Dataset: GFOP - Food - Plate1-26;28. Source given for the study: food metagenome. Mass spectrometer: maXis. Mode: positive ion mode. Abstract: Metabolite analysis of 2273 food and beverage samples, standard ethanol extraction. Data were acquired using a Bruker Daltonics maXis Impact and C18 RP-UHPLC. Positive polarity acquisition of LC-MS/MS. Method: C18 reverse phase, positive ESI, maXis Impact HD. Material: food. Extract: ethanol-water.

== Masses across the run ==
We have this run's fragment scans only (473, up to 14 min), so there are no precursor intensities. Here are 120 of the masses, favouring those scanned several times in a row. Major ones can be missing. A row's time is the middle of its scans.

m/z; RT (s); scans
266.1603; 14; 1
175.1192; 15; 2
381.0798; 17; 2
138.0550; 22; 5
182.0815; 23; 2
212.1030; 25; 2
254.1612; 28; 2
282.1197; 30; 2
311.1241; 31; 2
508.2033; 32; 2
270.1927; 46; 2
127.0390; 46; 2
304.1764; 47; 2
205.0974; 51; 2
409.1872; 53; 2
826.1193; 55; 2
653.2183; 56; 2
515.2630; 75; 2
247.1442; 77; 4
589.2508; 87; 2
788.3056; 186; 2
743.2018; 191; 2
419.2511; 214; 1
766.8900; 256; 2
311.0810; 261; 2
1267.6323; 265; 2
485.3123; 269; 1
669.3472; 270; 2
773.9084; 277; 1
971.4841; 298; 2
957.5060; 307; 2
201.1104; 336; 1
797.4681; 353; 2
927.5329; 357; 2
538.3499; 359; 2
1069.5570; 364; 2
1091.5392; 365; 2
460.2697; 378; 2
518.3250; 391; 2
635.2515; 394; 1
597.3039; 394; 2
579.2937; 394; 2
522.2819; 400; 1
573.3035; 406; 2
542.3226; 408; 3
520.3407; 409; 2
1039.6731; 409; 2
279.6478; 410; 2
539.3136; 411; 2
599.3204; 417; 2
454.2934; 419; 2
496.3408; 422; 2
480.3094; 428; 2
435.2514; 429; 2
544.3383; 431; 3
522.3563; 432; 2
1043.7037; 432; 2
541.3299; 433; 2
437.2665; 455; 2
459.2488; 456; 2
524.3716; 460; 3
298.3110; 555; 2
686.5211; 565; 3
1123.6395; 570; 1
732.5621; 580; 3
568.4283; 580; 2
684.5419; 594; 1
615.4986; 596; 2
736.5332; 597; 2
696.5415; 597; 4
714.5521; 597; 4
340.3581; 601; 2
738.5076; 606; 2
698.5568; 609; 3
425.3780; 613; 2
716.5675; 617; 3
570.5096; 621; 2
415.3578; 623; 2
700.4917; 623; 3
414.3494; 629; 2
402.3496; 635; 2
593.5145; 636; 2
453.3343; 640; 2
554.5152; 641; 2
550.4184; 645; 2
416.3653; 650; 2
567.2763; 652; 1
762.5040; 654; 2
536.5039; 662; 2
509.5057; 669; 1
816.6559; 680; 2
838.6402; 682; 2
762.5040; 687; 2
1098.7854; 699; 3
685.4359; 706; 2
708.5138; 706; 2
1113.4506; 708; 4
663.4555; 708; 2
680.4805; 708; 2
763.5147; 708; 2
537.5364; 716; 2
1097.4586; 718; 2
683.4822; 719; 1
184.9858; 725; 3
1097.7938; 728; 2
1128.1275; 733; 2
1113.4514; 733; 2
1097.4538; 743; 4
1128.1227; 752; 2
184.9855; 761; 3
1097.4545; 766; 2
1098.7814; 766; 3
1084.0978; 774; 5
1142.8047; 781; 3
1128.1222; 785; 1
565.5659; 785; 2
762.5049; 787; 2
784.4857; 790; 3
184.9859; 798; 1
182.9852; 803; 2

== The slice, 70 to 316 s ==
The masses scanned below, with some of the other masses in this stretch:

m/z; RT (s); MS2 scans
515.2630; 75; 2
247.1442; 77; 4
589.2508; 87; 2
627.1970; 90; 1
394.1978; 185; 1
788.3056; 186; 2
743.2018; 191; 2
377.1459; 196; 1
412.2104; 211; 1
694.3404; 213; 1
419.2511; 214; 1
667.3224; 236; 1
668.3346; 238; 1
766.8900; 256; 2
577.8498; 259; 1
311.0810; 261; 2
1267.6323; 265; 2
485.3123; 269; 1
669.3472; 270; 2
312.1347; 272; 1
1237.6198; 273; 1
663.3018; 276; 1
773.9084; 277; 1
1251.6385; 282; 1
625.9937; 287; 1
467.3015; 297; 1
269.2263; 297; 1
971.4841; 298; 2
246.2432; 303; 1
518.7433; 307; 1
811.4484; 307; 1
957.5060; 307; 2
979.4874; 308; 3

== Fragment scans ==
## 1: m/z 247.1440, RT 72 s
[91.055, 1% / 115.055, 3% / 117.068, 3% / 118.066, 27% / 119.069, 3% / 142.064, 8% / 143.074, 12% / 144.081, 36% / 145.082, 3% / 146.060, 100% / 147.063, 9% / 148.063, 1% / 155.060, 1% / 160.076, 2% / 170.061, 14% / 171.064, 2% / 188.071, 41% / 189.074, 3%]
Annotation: Composition C14H19N2O2+; not identified further. Class: Carboxylic acids and derivatives.
Peaks:
  188.071: C11H10NO2+
  170.061: C11H8NO+
  146.060: C9H8NO+
  144.081: C10H10N+
  143.074: C10H9N+•
  118.066: C8H8N+

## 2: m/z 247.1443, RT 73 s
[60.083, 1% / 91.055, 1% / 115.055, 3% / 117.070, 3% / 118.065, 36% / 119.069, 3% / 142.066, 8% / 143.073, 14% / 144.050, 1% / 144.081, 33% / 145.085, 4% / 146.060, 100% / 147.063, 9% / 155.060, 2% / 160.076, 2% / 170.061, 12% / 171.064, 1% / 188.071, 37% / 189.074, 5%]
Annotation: Composition C14H19N2O2+; not identified further. Class: Carboxylic acids and derivatives.
Peaks:
  188.071: C11H10NO2+
  170.061: C11H8NO+
  146.060: C9H8NO+
  144.081: C10H10N+
  143.073: C10H9N+•
  142.066: C10H8N+
  118.065: C8H8N+

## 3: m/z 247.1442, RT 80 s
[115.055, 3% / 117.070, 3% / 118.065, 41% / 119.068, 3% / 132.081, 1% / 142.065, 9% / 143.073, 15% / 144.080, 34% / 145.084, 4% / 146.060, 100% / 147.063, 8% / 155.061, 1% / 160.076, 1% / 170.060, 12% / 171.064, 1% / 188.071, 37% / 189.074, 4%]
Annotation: Composition C14H19N2O2+; not identified further. Class: Carboxylic acids and derivatives.
Peaks:
  188.071: C11H10NO2+
  170.060: C11H8NO+
  146.060: C9H8NO+
  144.080: C10H10N+
  143.073: C10H9N+•
  142.065: C10H8N+
  118.065: C8H8N+

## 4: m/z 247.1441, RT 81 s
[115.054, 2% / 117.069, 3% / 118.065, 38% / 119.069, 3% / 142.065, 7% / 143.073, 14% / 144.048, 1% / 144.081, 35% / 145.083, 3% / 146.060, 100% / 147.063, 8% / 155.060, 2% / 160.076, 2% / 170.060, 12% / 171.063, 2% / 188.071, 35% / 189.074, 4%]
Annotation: Composition C14H19N2O2+; not identified further. Class: Carboxylic acids and derivatives.
Peaks:
  188.071: C11H10NO2+
  170.060: C11H8NO+
  146.060: C9H8NO+
  144.081: C10H10N+
  143.073: C10H9N+•
  142.065: C10H8N+
  118.065: C8H8N+

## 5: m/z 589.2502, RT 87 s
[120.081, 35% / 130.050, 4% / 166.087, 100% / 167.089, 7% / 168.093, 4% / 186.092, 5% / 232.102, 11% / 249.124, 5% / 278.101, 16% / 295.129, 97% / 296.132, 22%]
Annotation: Composition C28H37N4O10+; not identified further. Class: Carboxylic acids and derivatives.
Peaks:
  295.129: C14H19N2O5+
  249.124: C13H17N2O3+
  186.092: C12H12NO+
  166.087: C9H12NO2+
  130.050: C5H8NO3+
  120.081: C8H10N+

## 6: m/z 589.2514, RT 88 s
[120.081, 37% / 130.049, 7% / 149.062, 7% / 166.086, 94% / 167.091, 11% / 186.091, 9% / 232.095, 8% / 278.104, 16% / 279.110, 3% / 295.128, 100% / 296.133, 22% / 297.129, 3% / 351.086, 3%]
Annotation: Composition C28H37N4O10+; not identified further. Class: Carboxylic acids and derivatives.
Peaks:
  295.128: C14H19N2O5+
  278.104: C14H16NO5+
  186.091: C12H12NO+
  166.086: C9H12NO2+
  130.049: C5H8NO3+
  120.081: C8H10N+

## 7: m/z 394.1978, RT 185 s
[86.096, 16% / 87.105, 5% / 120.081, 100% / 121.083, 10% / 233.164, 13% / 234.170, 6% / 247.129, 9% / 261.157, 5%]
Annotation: Ion C19H28N3O6+, likely [M+H]+ of C19H27N3O6; structure open. Class: Carboxylic acids and derivatives.
Chance of each structure for C19H27N3O6 [M+H]+:
  Ile-Phe-Asp, CCC(C)C(N)C(=O)NC(Cc1ccccc1)C(=O)NC(CC(=O)O)C(=O)O (0.51)
  Leu-Phe-Asp, CC(C)CC(N)C(=O)NC(Cc1ccccc1)C(=O)NC(CC(=O)O)C(=O)O (0.09)
  something else (0.40)
Peaks:
  247.129: C10H19N2O5+
  233.164: C14H21N2O+
  120.081: C8H10N+
  86.096: C5H12N+

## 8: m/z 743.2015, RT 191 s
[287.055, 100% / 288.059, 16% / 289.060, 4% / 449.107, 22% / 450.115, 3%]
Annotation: [M]+, C32H39O20, C1(OC2C(Oc3cc4c(OC5OC(CO)C(O)C(O)C5O)cc(O)cc4[o+]c3-c3ccc(O)c(O)c3)OC(CO)C(O)C2O)OCC(O)C(O)C1O, Cyanidin-3-O-sambubioside-5-O-glucoside [level 2] A positional isomer or stereoisomer could give the same spectrum. Class: Phenylpropanoids and polyketides / Flavonoids.
Peaks:
  287.055: C15H11O6+

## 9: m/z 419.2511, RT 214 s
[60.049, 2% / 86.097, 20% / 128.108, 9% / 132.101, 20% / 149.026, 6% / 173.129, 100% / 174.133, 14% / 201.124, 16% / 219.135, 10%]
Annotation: Ion C18H35N4O7+, likely [M+H]+ of C18H34N4O7; structure open. Class: Polypeptides.
Chance of each structure for C18H34N4O7 [M+H]+:
  CC(C)CC(NC(=O)C(CO)NC(=O)C(CC(C)C)NC(=O)C(N)CO)C(=O)O (in silico) (0.04)
  CCC(C)C(NC(=O)C(N)CO)C(=O)NC(CO)C(=O)NC(CC(C)C)C(=O)O (in silico) (0.03)
  CCC(C)C(NC(=O)C(CO)NC(=O)C(NC(=O)C(N)CO)C(C)CC)C(=O)O (in silico) (0.03)
  something else (0.90)
Peaks:
  201.124: C9H17N2O3+
  173.129: C8H17N2O2+
  86.097: C5H12N+

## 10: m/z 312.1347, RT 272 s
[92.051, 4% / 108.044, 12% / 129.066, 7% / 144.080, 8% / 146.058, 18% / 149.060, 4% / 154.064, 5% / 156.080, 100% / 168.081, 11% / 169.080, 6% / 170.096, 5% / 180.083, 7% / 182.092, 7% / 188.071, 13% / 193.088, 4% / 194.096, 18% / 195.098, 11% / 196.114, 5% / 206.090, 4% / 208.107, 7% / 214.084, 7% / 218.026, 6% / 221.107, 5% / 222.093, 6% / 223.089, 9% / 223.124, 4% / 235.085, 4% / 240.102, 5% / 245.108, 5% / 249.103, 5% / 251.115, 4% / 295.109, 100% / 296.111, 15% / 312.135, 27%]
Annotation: Composition C17H18N3O3+; not identified further.
Peaks:
  312.135: C17H18N3O3+ (precursor)
  295.109: C17H15N2O3+
  249.103: C16H13N2O+
  240.102: C15H14NO2+
  223.124: C15H15N2+
  221.107: C15H13N2+
  194.096: C14H12N+
  188.071: C11H10NO2+
  182.092: C8H12N3O2+
  170.096: C12H12N+
  168.081: C12H10N+
  156.080: C11H10N+
  149.060: C9H9O2+
  144.080: C10H10N+
  129.066: C5H9N2O2+
  108.044: C6H6NO+

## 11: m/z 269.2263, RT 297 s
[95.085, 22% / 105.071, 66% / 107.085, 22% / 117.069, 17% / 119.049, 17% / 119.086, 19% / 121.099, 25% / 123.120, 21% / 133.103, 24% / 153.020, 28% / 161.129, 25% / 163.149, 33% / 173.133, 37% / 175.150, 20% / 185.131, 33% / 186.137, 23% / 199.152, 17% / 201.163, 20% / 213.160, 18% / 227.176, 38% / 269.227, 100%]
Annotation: Composition C20H29+; not identified further.

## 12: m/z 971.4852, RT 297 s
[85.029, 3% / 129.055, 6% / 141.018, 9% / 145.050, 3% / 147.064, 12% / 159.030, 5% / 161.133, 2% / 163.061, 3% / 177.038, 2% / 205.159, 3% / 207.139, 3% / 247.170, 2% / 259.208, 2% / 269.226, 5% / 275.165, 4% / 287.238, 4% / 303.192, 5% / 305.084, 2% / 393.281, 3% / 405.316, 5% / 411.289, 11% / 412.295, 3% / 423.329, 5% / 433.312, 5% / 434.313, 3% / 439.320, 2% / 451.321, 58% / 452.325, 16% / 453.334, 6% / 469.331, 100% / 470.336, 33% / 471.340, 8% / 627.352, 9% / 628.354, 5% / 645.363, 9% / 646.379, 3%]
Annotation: [M+H]+ of C48H74O20; a weak lead is CC1OC(OC2C(OC3C(OC4CCC5(C)C(CCC6(C)C5CC=C5C7CC(C)(C(=O)O)CC(=O)C7(C)CCC56C)C4(C)CO)OC(C(=O)O)C(O)C3O)OC(CO)C(O)C2O)C(O)C(O)C1O or something close to it. Class: Prenol lipids.
Peaks:
  645.363: C36H53O10+
  627.352: C36H51O9+
  469.331: C30H45O4+
  451.321: C30H43O3+
  433.312: C30H41O2+
  411.289: C27H39O3+
  405.316: C29H41O+
  269.226: C20H29+
  159.030: C6H7O5+
  141.018: C6H5O4+
  129.055: C6H9O3+

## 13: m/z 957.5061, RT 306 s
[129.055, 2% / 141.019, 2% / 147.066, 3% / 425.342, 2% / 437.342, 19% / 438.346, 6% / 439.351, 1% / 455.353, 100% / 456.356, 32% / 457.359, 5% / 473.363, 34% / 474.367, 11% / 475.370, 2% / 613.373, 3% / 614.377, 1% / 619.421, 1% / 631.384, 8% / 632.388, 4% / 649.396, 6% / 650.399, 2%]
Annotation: Ion C48H77O19+, likely [M+H]+ of C48H76O19; structure open.
Peaks:
  649.396: C36H57O10+
  631.384: C36H55O9+
  473.363: C30H49O4+
  455.353: C30H47O3+
  437.342: C30H45O2+

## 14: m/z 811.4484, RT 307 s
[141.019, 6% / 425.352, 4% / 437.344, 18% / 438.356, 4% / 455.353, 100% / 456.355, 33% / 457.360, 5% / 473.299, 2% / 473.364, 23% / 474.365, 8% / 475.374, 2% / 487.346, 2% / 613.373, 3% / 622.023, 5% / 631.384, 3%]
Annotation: Ion C42H67O15+, likely [M+H]+ of C42H66O15; structure open. This scan alone may not settle the call.
Peaks:
  473.364: C30H49O4+
  455.353: C30H47O3+
  141.019: C6H5O4+

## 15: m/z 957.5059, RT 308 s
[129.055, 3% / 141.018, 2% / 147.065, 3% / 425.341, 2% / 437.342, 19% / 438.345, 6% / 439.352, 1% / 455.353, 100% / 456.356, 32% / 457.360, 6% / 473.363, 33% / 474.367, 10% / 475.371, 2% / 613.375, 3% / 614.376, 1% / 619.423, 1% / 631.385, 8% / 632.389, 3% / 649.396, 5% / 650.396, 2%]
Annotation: Ion C48H77O19+, likely [M+H]+ of C48H76O19; structure open.
Peaks:
  649.396: C36H57O10+
  631.385: C36H55O9+
  473.363: C30H49O4+
  455.353: C30H47O3+
  437.342: C30H45O2+

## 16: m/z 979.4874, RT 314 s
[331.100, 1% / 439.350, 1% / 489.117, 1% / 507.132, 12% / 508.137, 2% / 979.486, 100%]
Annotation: Comes out with scan 13, and the two masses fit one molecule, C48H76O19, as [M+H]+ there and [M+Na]+ here. That would make the ion C48H76NaO19+.
Peaks:
  979.486: C48H76NaO19+ (precursor)
  507.132: C18H28NaO15+
  331.100: C12H20NaO9+

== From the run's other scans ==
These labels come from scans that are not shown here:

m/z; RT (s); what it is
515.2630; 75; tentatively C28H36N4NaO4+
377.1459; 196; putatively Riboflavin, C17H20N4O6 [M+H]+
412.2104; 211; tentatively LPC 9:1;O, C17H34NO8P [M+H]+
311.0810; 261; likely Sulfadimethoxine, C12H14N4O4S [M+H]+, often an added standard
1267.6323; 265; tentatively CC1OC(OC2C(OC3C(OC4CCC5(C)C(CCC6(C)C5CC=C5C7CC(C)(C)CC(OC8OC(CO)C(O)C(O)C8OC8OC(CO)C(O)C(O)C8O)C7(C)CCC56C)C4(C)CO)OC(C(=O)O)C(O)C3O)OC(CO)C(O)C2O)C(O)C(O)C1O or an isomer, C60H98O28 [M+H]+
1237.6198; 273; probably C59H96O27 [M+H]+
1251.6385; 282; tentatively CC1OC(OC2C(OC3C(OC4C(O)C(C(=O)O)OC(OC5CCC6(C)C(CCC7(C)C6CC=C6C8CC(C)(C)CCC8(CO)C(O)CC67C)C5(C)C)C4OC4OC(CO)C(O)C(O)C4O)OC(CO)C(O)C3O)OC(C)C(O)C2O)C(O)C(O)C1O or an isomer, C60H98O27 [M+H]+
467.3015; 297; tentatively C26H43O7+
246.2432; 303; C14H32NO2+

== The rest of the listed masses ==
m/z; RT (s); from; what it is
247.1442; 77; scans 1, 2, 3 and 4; C14H19N2O2+
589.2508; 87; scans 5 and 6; C28H37N4O10+
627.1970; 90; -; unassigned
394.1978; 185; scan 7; probably C19H27N3O6 [M+H]+
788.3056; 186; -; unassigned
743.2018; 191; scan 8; putatively Cyanidin-3-O-sambubioside-5-O-glucoside or an isomer, C32H39O20 [M]+
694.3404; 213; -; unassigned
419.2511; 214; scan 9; probably C18H34N4O7 [M+H]+
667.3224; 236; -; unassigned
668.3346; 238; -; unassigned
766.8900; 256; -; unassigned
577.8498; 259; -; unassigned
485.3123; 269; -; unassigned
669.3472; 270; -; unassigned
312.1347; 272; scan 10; C17H18N3O3+
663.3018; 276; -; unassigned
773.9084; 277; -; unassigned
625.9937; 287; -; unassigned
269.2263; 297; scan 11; probably C20H29+
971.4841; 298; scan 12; tentatively CC1OC(OC2C(OC3C(OC4CCC5(C)C(CCC6(C)C5CC=C5C7CC(C)(C(=O)O)CC(=O)C7(C)CCC56C)C4(C)CO)OC(C(=O)O)C(O)C3O)OC(CO)C(O)C2O)C(O)C(O)C1O or an isomer, C48H74O20 [M+H]+
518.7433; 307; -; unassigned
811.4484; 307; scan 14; probably C42H66O15 [M+H]+
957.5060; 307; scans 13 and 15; probably C48H76O19 [M+H]+
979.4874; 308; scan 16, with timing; probably [M+Na]+ of the molecule that gives 957.5060 (C48H76O19)

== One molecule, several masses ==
- At 307 s, 2 masses probably come from one molecule, C48H76O19: 957.5060 [M+H]+ and 979.4874 [M+Na]+.